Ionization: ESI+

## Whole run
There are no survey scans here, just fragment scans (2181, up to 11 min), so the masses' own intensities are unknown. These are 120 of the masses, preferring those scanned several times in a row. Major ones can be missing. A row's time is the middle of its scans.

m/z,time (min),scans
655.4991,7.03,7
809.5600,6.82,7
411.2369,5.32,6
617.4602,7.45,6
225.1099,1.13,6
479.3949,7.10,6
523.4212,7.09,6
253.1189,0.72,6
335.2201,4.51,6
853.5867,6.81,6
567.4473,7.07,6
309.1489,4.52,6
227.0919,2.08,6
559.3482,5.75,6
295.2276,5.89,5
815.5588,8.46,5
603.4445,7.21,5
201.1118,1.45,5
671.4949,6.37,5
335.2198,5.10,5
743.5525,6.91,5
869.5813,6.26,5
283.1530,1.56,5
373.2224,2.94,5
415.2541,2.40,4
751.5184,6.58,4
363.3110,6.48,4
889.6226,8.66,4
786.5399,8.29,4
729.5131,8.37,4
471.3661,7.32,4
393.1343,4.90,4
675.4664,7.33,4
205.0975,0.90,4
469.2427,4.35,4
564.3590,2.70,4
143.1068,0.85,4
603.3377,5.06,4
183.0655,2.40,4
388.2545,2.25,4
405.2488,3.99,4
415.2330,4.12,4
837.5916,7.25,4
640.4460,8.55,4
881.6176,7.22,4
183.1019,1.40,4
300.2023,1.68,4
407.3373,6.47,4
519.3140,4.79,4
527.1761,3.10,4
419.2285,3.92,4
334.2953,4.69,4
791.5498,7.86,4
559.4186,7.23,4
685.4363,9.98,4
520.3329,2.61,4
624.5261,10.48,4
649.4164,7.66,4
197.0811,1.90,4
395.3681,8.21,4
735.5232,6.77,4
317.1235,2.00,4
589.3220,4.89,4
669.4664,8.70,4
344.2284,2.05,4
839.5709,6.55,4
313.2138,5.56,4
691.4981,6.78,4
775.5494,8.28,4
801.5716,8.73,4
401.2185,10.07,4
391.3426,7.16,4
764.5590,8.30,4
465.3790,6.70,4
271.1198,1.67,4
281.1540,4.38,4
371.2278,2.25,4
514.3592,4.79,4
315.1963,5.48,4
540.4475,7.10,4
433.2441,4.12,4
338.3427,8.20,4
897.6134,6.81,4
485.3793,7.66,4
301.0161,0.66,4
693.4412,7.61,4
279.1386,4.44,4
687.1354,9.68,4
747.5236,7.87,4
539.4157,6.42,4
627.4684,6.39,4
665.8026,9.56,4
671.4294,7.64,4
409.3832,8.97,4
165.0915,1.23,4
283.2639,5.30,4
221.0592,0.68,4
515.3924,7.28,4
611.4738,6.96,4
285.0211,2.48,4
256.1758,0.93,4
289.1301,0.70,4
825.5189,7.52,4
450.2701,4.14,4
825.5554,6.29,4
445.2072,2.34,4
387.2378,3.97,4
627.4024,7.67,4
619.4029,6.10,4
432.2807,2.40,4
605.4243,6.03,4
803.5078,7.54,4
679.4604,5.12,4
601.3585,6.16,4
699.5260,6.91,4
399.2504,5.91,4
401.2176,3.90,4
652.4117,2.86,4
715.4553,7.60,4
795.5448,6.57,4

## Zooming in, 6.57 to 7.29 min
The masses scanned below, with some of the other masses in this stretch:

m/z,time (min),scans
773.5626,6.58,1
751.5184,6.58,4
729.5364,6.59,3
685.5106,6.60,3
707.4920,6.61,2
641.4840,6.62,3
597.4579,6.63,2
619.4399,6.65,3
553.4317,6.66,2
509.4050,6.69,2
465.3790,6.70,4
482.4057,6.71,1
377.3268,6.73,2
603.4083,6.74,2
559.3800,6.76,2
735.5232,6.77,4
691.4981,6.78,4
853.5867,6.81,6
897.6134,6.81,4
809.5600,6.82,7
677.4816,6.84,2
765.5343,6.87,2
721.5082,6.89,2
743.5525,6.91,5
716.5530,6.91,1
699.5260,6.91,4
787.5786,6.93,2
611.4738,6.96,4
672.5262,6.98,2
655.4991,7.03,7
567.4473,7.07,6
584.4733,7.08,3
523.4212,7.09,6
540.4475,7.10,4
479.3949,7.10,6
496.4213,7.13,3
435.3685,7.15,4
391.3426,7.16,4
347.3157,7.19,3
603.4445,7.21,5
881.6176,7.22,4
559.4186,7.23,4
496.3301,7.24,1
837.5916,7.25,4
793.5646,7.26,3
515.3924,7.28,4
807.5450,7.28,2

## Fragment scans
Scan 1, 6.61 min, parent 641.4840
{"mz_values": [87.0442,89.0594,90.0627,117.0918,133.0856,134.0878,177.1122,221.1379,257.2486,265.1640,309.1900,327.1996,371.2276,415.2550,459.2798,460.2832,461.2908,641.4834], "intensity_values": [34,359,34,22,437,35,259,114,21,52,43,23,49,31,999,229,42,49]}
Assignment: Ion C33H69O11+, likely [M+H]+ of C33H68O11; structure open. Estimated probability 0.94. Class: Organooxygen compounds.
Possible structures for C33H68O11 [M+H]+ (probability): CCCCCCCCCCCC(C)OCCOCCOCCOCCOCCOCCOCCOCCOCCOCCO (24%); C13-Alcohol-10-ethoxylate, CCCCCCCCCCCCCOCCOCCOCCOCCOCCOCCOCCOCCOCCOCCO (4%); none of these (72%)
Fragment ions: 89.0594 C4H9O2+; 133.0856 C6H13O3+; 177.1122 C8H17O4+; 221.1379 C10H21O5+; 265.1640 C12H25O6+; 309.1900 C14H29O7+; 371.2276 C16H35O9+; 459.2798 C20H43O11+ loss of C13H26; 641.4834 C33H69O11+ precursor

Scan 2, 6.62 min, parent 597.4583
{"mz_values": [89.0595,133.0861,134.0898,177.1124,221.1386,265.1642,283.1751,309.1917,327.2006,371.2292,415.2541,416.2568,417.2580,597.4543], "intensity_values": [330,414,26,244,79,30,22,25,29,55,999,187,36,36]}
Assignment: Ion C31H65O10+, likely [M+H]+ of C31H64O10; structure open. Estimated probability 0.95. Class: Organooxygen compounds.
Possible structures for C31H64O10 [M+H]+ (probability): CCCCCCCCCCCC(C)OCCOCCOCCOCCOCCOCCOCCOCCOCCO (in silico) (7%); CCCCCCCCCCCCCOCCOCCOCCOCCOCCOCCOCCOCCOCCO (6%); CCCCCCCC(CCCCC)OCCOCCOCCOCCOCCOCCOCCOCCOCCO (4%); none of these (83%)
Fragment ions: 89.0595 C4H9O2+; 133.0861 C6H13O3+; 177.1124 C8H17O4+; 221.1386 C10H21O5+; 415.2541 C18H39O10+ loss of C13H26; 597.4543 C31H65O10+ precursor

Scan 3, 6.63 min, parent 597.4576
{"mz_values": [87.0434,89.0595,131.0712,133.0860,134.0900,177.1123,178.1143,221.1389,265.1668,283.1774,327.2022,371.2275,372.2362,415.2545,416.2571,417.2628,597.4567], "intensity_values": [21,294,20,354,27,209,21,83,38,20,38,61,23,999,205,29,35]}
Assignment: Ion C31H65O10+, likely [M+H]+ of C31H64O10; structure open. Estimated probability 0.95. Class: Organooxygen compounds.
Possible structures for C31H64O10 [M+H]+ (probability): CCCCCCCCCCCC(C)OCCOCCOCCOCCOCCOCCOCCOCCOCCO (in silico) (7%); CCCCCCCCCCCCCOCCOCCOCCOCCOCCOCCOCCOCCOCCO (6%); CCCCCCCC(CCCCC)OCCOCCOCCOCCOCCOCCOCCOCCOCCO (4%); none of these (83%)
Fragment ions: 89.0595 C4H9O2+; 133.0860 C6H13O3+; 177.1123 C8H17O4+; 221.1389 C10H21O5+; 371.2275 C16H35O9+; 415.2545 C18H39O10+ loss of C13H26; 597.4567 C31H65O10+ precursor

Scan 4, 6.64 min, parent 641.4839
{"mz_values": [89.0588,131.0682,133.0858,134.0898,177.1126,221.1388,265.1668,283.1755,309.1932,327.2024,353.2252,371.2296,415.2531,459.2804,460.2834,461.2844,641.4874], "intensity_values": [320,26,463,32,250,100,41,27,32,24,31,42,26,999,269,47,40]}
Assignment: Ion C33H69O11+, likely [M+H]+ of C33H68O11; structure open. Estimated probability 0.94. Class: Organooxygen compounds.
Possible structures for C33H68O11 [M+H]+ (probability): CCCCCCCCCCCC(C)OCCOCCOCCOCCOCCOCCOCCOCCOCCOCCO (24%); C13-Alcohol-10-ethoxylate, CCCCCCCCCCCCCOCCOCCOCCOCCOCCOCCOCCOCCOCCOCCO (4%); none of these (72%)
Fragment ions: 89.0588 C4H9O2+; 133.0858 C6H13O3+; 177.1126 C8H17O4+; 221.1388 C10H21O5+; 459.2804 C20H43O11+ loss of C13H26; 641.4874 C33H69O11+ precursor

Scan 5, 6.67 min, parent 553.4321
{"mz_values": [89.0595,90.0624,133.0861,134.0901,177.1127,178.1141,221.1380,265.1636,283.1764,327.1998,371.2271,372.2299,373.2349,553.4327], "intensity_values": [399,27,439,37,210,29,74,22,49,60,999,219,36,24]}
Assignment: Ion C29H61O9+, likely [M+H]+ of C29H60O9; structure open. Estimated probability 0.95. Class: Organooxygen compounds.
Possible structures for C29H60O9 [M+H]+ (probability): CCCCCCCCCCCCCOCCOCCOCCOCCOCCOCCOCCOCCO (36%); CC(C)CCCCCCCCCCOCCOCCOCCOCCOCCOCCOCCOCCO (5%); none of these (59%)
Fragment ions: 89.0595 C4H9O2+; 133.0861 C6H13O3+; 177.1127 C8H17O4+; 221.1380 C10H21O5+; 327.1998 C14H31O8+; 371.2271 C16H35O9+ loss of C13H26; 553.4327 C29H61O9+ precursor

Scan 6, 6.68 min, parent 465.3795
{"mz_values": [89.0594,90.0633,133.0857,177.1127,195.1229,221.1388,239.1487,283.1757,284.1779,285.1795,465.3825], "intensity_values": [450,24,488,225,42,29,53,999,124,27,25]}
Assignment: Ion C25H53O7+, likely [M+H]+ of C25H52O7; structure open. Estimated probability 0.98.
Possible structures for C25H52O7 [M+H]+ (probability): CCCCCCCCCCCCCOCCOCCOCCOCCOCCOCCO (34%); CC(C)CCCCCCCCCCOCCOCCOCCOCCOCCOCCO (13%); none of these (53%)
Fragment ions: 195.1229 C8H19O5+; 239.1487 C10H23O6+; 283.1757 C12H27O7+ loss of C13H26; 465.3825 C25H53O7+ precursor

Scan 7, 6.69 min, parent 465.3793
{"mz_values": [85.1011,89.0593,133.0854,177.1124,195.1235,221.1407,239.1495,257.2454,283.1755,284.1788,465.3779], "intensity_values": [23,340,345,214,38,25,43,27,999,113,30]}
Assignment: Ion C25H53O7+, likely [M+H]+ of C25H52O7; structure open. Estimated probability 0.98.
Possible structures for C25H52O7 [M+H]+ (probability): CCCCCCCCCCCCCOCCOCCOCCOCCOCCOCCO (34%); CC(C)CCCCCCCCCCOCCOCCOCCOCCOCCOCCO (13%); none of these (53%)
Fragment ions: 239.1495 C10H23O6+; 283.1755 C12H27O7+ loss of C13H26; 465.3779 C25H53O7+ precursor

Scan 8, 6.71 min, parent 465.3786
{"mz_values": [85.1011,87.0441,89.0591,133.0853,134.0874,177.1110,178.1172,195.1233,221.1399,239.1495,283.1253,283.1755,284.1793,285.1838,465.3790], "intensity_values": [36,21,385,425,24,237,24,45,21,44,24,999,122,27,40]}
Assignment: Ion C25H53O7+, likely [M+H]+ of C25H52O7; structure open. Estimated probability 0.98.
Possible structures for C25H52O7 [M+H]+ (probability): CCCCCCCCCCCCCOCCOCCOCCOCCOCCOCCO (34%); CC(C)CCCCCCCCCCOCCOCCOCCOCCOCCOCCO (13%); none of these (53%)
Fragment ions: 195.1233 C8H19O5+; 239.1495 C10H23O6+; 283.1755 C12H27O7+ loss of C13H26; 465.3790 C25H53O7+ precursor

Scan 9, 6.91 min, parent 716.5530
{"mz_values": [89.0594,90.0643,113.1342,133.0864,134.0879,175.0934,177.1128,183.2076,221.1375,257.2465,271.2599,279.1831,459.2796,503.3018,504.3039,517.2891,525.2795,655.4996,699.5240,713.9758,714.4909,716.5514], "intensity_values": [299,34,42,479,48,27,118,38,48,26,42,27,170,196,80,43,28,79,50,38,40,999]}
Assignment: Ion C36H78NO12+, likely [M+NH4]+ of C36H74O12; structure open. Estimated probability 0.75.
Possible structures for C36H74O12 [M+NH4]+ (probability): CCCCCCCCCCCCCCOCCOCCOCCOCCOCCOCCOCCOCCOCCOCCOCCO (14%); none of these (86%)
Fragment ions: 89.0594 C4H9O2+; 133.0864 C6H13O3+; 177.1128 C8H17O4+; 221.1375 C10H21O5+; 257.2465 C16H33O2+; 459.2796 C20H43O11+; 655.4996 C34H71O11+ loss of C2H7NO; 699.5240 C36H75O12+ loss of NH3; 716.5514 C36H78NO12+ precursor

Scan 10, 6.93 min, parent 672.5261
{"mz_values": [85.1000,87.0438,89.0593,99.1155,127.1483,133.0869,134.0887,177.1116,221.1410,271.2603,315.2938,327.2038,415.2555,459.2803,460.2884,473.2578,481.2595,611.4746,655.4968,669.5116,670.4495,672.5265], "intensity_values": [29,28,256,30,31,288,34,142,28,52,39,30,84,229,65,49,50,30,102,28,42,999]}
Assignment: Ion C34H74NO11+, likely [M+NH4]+ of C34H70O11; structure open. Estimated probability 0.88. Class: Organooxygen compounds. This scan alone may not settle the call.
Possible structures for C34H70O11 [M+NH4]+ (probability): CCCCCCCCCCCCCCOCCOCCOCCOCCOCCOCCOCCOCCOCCOCCO (40%); none of these (60%)
Fragment ions: 87.0438 C4H7O2+; 89.0593 C4H9O2+; 127.1483 C9H19+; 177.1116 C8H17O4+; 327.2038 C17H29NO5+•; 459.2803 C20H43O11+; 611.4746 C32H67O10+ loss of C2H7NO; 655.4968 C34H71O11+ loss of NH3; 672.5265 C34H74NO11+ precursor

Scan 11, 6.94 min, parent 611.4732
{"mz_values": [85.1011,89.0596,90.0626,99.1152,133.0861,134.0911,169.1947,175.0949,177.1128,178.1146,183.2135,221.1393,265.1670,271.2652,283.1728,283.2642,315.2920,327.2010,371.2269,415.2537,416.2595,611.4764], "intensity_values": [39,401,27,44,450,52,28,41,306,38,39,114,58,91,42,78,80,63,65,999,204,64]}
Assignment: Tentative composition C32H67O10+. Estimated probability 0.67.
Possible structures for C32H66O10 [M+H]+ (probability): CCCCCCCCCCCCCCOCCOCCOCCOCCOCCOCCOCCOCCOCCO (35%); none of these (65%)
Fragment ions: 89.0596 C4H9O2+; 133.0861 C6H13O3+; 177.1128 C8H17O4+; 327.2010 C14H31O8+; 371.2269 C16H35O9+; 415.2537 C18H39O10+ loss of C14H28; 611.4764 C32H67O10+ precursor

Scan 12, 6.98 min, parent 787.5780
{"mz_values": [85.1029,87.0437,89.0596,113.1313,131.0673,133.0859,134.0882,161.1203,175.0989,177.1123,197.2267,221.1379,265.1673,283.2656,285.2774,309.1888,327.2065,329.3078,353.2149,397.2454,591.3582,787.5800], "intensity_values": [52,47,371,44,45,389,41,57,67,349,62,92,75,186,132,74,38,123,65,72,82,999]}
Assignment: Ion C40H83O14+, likely [M+H]+ of C40H82O14; structure open. Estimated probability 0.80. Class: Organooxygen compounds.
Possible structures for C40H82O14 [M+H]+ (probability): CCCCCCCCCCCCCCOCCOCCOCCOCCOCCOCCOCCOCCOCCOCCOCCOCCOCCO (35%); none of these (65%)
Fragment ions: 87.0437 C4H7O2+; 89.0596 C4H9O2+; 133.0859 C6H13O3+; 177.1123 C8H17O4+; 197.2267 C14H29+; 221.1379 C10H21O5+; 285.2774 C18H37O2+; 591.3582 C26H55O14+ loss of C14H28; 787.5800 C40H83O14+ precursor

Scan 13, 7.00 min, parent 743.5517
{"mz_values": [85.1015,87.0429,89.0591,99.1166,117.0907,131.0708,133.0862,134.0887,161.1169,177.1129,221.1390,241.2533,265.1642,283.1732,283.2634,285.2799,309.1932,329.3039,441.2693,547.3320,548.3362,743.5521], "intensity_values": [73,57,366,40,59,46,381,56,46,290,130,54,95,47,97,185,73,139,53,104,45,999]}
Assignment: Ion C38H79O13+, likely [M+H]+ of C38H78O13; structure open. Estimated probability 0.81. Class: Organooxygen compounds.
Possible structures for C38H78O13 [M+H]+ (probability): CCCCCCCCCCCCCCOCCOCCOCCOCCOCCOCCOCCOCCOCCOCCOCCOCCO (46%); none of these (54%)
Fragment ions: 85.1015 C6H13+; 89.0591 C4H9O2+; 99.1166 C7H15+; 117.0907 C6H13O2+; 131.0708 C6H11O3+; 133.0862 C6H13O3+; 161.1169 C8H17O3+; 177.1129 C8H17O4+; 221.1390 C10H21O5+; 241.2533 C16H33O+; 265.1642 C12H25O6+; 283.2634 C18H35O2+; 329.3039 C20H41O3+; 441.2693 C20H41O10+; 547.3320 C24H51O13+ loss of C14H28; 743.5521 C38H79O13+ precursor

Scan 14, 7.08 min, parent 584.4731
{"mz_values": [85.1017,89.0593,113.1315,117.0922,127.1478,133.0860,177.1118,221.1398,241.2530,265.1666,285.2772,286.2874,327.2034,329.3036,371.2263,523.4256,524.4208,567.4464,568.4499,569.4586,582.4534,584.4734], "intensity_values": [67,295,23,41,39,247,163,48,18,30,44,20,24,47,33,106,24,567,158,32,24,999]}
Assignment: [M+NH4]+ of C30H62O9; a weak lead is CCCCCCCCCCCCCCOCCOCCOCCOCCOCCOCCOCCOCCO or something close to it. Estimated probability 0.51. Class: Organooxygen compounds.
Fragment ions: 85.1017 C6H13+; 89.0593 C4H9O2+; 113.1315 C8H17+; 127.1478 C9H19+; 133.0860 C6H13O3+; 177.1118 C8H17O4+; 371.2263 C16H35O9+; 567.4464 C30H63O9+ loss of NH3; 584.4734 C30H66NO9+ precursor

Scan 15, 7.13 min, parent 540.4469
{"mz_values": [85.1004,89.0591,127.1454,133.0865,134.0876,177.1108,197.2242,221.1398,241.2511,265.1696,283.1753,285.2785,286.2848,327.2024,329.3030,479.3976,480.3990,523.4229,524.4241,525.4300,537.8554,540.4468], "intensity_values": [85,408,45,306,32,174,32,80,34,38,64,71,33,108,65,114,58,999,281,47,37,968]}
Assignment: Tentative composition C28H62NO8+. This scan alone may not settle the call.

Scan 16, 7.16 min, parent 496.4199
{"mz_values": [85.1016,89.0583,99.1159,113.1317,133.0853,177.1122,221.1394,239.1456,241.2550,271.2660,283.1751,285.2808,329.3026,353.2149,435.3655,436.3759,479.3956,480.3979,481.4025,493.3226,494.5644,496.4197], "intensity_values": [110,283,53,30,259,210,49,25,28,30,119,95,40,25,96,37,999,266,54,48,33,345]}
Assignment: [M+NH4]+ of C26H54O7; a weak lead is 3,6,9,12,15,18-Hexaoxadotriacontan-1-ol, CCCCCCCCCCCCCCOCCOCCOCCOCCOCCOCCO or something close to it. Estimated probability 0.66. Class: Organooxygen compounds.
Fragment ions: 85.1016 C6H13+; 99.1159 C7H15+; 283.1751 C12H27O7+; 479.3956 C26H55O7+ loss of NH3; 496.4197 C26H58NO7+ precursor

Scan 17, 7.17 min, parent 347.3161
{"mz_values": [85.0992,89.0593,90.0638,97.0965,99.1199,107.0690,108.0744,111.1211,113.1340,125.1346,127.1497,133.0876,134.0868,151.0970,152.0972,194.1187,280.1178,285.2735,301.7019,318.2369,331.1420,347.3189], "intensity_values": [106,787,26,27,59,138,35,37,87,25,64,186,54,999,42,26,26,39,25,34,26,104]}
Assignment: Ion C20H43O4+, likely [M+H]+ of C20H42O4; structure open. This scan alone may not settle the call. Estimated probability 0.88.
Possible structures for C20H42O4 [M+H]+ (probability): 2-[2-(2-tetradecoxyethoxy)ethoxy]ethanol, CCCCCCCCCCCCCCOCCOCCOCCO (35%); 2-[2-(2-tetradecan-5-yloxyethoxy)ethoxy]ethanol, CCCCCCCCCC(CCCC)OCCOCCOCCO (3%); none of these (62%)
Fragment ions: 151.0970 C6H15O4+ loss of C14H28; 347.3189 C20H43O4+ precursor

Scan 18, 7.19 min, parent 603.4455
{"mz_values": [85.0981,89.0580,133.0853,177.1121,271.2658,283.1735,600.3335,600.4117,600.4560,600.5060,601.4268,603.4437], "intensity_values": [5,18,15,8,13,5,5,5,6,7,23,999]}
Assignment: Tentative composition C31H64NaO9+. Another ion of the same compound would help confirm this.

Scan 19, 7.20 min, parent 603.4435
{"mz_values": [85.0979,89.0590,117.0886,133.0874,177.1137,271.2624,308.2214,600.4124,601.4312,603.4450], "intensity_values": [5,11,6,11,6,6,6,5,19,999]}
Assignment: Tentative composition C31H64NaO9+. Another ion of the same compound would help confirm this.

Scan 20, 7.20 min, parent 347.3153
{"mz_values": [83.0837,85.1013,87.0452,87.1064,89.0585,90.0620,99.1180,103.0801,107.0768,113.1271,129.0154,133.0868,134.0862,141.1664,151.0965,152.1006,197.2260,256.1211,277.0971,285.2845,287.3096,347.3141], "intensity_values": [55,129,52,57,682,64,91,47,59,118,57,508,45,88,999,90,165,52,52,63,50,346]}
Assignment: Ion C20H43O4+, likely [M+H]+ of C20H42O4; structure open. This scan alone may not settle the call. Estimated probability 0.87.
Possible structures for C20H42O4 [M+H]+ (probability): 2-[2-(2-tetradecoxyethoxy)ethoxy]ethanol, CCCCCCCCCCCCCCOCCOCCOCCO (35%); 2-[2-(2-tetradecan-5-yloxyethoxy)ethoxy]ethanol, CCCCCCCCCC(CCCC)OCCOCCOCCO (3%); none of these (62%)
Fragment ions: 85.1013 C6H13+; 151.0965 C6H15O4+ loss of C14H28; 197.2260 C14H29+ loss of C6H14O4; 347.3141 C20H43O4+ precursor

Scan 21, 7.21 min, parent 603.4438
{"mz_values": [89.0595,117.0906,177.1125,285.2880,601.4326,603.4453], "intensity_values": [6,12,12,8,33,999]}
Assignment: Tentative composition C31H64NaO9+. Another ion of the same compound would help confirm this.

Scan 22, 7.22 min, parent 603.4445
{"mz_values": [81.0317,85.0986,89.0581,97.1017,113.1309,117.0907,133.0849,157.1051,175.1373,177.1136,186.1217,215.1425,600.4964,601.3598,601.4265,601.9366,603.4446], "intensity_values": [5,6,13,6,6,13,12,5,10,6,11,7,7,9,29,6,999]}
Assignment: Tentative composition C31H64NaO9+. Another ion of the same compound would help confirm this.

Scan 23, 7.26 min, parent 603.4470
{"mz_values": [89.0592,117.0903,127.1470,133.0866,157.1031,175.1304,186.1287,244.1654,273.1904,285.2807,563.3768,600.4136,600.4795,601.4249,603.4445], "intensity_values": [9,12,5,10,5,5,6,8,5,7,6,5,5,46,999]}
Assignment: Tentative composition C31H64NaO9+. Another ion of the same compound would help confirm this.

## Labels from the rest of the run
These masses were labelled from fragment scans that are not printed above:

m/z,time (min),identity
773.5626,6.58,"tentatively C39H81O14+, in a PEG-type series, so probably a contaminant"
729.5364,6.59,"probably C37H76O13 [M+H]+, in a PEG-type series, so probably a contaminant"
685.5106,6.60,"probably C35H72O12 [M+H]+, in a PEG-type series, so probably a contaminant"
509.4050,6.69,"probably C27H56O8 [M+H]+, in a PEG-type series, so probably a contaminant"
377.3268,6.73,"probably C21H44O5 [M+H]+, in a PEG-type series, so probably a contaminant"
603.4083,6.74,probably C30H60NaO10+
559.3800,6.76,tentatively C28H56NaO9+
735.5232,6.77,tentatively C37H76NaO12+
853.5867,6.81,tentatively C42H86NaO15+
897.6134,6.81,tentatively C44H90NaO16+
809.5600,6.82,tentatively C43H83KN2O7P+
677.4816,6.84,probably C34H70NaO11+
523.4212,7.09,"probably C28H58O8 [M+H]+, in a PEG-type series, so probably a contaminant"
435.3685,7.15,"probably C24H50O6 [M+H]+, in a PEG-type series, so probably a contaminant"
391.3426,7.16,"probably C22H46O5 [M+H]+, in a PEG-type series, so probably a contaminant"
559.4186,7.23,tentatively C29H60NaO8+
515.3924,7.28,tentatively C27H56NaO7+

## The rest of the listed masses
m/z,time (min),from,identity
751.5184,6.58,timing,"probably [M+Na]+ of the molecule that gives 729.5364 (C37H76O13), in a PEG-type series, so probably a contaminant"
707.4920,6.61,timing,"probably [M+Na]+ of the molecule that gives 685.5106 (C35H72O12), in a PEG-type series, so probably a contaminant"
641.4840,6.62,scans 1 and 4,"probably C33H68O11 [M+H]+, in a PEG-type series, so probably a contaminant"
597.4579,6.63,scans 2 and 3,"probably C31H64O10 [M+H]+, in a PEG-type series, so probably a contaminant"
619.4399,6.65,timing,"probably [M+Na]+ of the molecule that gives 597.4579 (C31H64O10), in a PEG-type series, so probably a contaminant"
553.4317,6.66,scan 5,"probably C29H60O9 [M+H]+, in a PEG-type series, so probably a contaminant"
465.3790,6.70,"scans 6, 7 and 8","probably C25H52O7 [M+H]+, in a PEG-type series, so probably a contaminant"
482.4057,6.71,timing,"probably [M+NH4]+ of the molecule that gives 465.3790 (C25H52O7), in a PEG-type series, so probably a contaminant"
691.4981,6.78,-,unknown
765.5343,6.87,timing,"probably [M+Na]+ of the molecule that gives 743.5525 (C38H78O13), in a PEG-type series, so probably a contaminant"
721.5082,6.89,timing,probably [M+Na]+ of the molecule that gives 716.5530 (C36H74O12)
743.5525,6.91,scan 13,"probably C38H78O13 [M+H]+, in a PEG-type series, so probably a contaminant"
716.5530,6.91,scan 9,probably C36H74O12 [M+NH4]+
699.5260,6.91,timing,probably [M+H]+ of the molecule that gives 716.5530 (C36H74O12)
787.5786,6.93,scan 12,"probably C40H82O14 [M+H]+, in a PEG-type series, so probably a contaminant"
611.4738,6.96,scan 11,"tentatively C32H67O10+, in a PEG-type series, so probably a contaminant"
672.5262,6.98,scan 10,probably C34H70O11 [M+NH4]+
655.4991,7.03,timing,probably [M+H]+ of the molecule that gives 672.5262 (C34H70O11)
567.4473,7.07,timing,"probably [M+H]+ of the molecule that gives 584.4733 (tentatively CCCCCCCCCCCCCCOCCOCCOCCOCCOCCOCCOCCOCCO or an isomer), usually a lab contaminant"
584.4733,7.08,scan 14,"tentatively CCCCCCCCCCCCCCOCCOCCOCCOCCOCCOCCOCCOCCO or an isomer, C30H62O9 [M+NH4]+, usually a lab contaminant"
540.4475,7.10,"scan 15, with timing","probably [M+NH4]+ of the molecule that gives 523.4212 (C28H58O8), in a PEG-type series, so probably a contaminant"
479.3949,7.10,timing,"probably [M+H]+ of the molecule that gives 496.4213 (tentatively 3,6,9,12,15,18-Hexaoxadotriacontan-1-ol or an isomer), usually a lab contaminant"
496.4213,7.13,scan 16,"tentatively 3,6,9,12,15,18-Hexaoxadotriacontan-1-ol or an isomer, C26H54O7 [M+NH4]+, usually a lab contaminant"
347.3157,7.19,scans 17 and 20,"probably C20H42O4 [M+H]+, in a PEG-type series, so probably a contaminant"
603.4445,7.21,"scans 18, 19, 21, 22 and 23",tentatively C31H64NaO9+
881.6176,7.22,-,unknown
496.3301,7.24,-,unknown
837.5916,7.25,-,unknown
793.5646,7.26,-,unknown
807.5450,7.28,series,"likely a PEG-type polymer or detergent, one of a series with steps of C2H4O"

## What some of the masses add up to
- At 6.59 min, 2 masses probably come from one molecule, C37H76O13, in a PEG-type series, so probably a contaminant: 729.5364 [M+H]+ and 751.5184 [M+Na]+.
- At 6.60 min, 2 masses probably come from one molecule, C35H72O12, in a PEG-type series, so probably a contaminant: 685.5106 [M+H]+ and 707.4920 [M+Na]+.
- At 6.63 min, 2 masses probably come from one molecule, C31H64O10, in a PEG-type series, so probably a contaminant: 597.4579 [M+H]+ and 619.4399 [M+Na]+.
- At 6.70 min, 2 masses probably come from one molecule, C25H52O7, in a PEG-type series, so probably a contaminant: 465.3790 [M+H]+ and 482.4057 [M+NH4]+.
- At 6.91 min, 2 masses probably come from one molecule, C38H78O13, in a PEG-type series, so probably a contaminant: 743.5525 [M+H]+ and 765.5343 [M+Na]+.
- At 6.91 min, 3 masses probably come from one molecule, C36H74O12: 716.5530 [M+NH4]+, 699.5260 [M+H]+ and 721.5082 [M+Na]+.
- At 6.98 min, 2 masses probably come from one molecule, C34H70O11: 672.5262 [M+NH4]+ and 655.4991 [M+H]+.
- At 7.08 min, 2 masses probably come from one molecule, tentatively CCCCCCCCCCCCCCOCCOCCOCCOCCOCCOCCOCCOCCO or an isomer (C30H62O9), usually a lab contaminant: 584.4733 [M+NH4]+ and 567.4473 [M+H]+.
- At 7.09 min, 2 masses probably come from one molecule, C28H58O8, in a PEG-type series, so probably a contaminant: 523.4212 [M+H]+ and 540.4475 [M+NH4]+.
- At 7.13 min, 2 masses probably come from one molecule, tentatively 3,6,9,12,15,18-Hexaoxadotriacontan-1-ol or an isomer (C26H54O7), usually a lab contaminant: 496.4213 [M+NH4]+ and 479.3949 [M+H]+.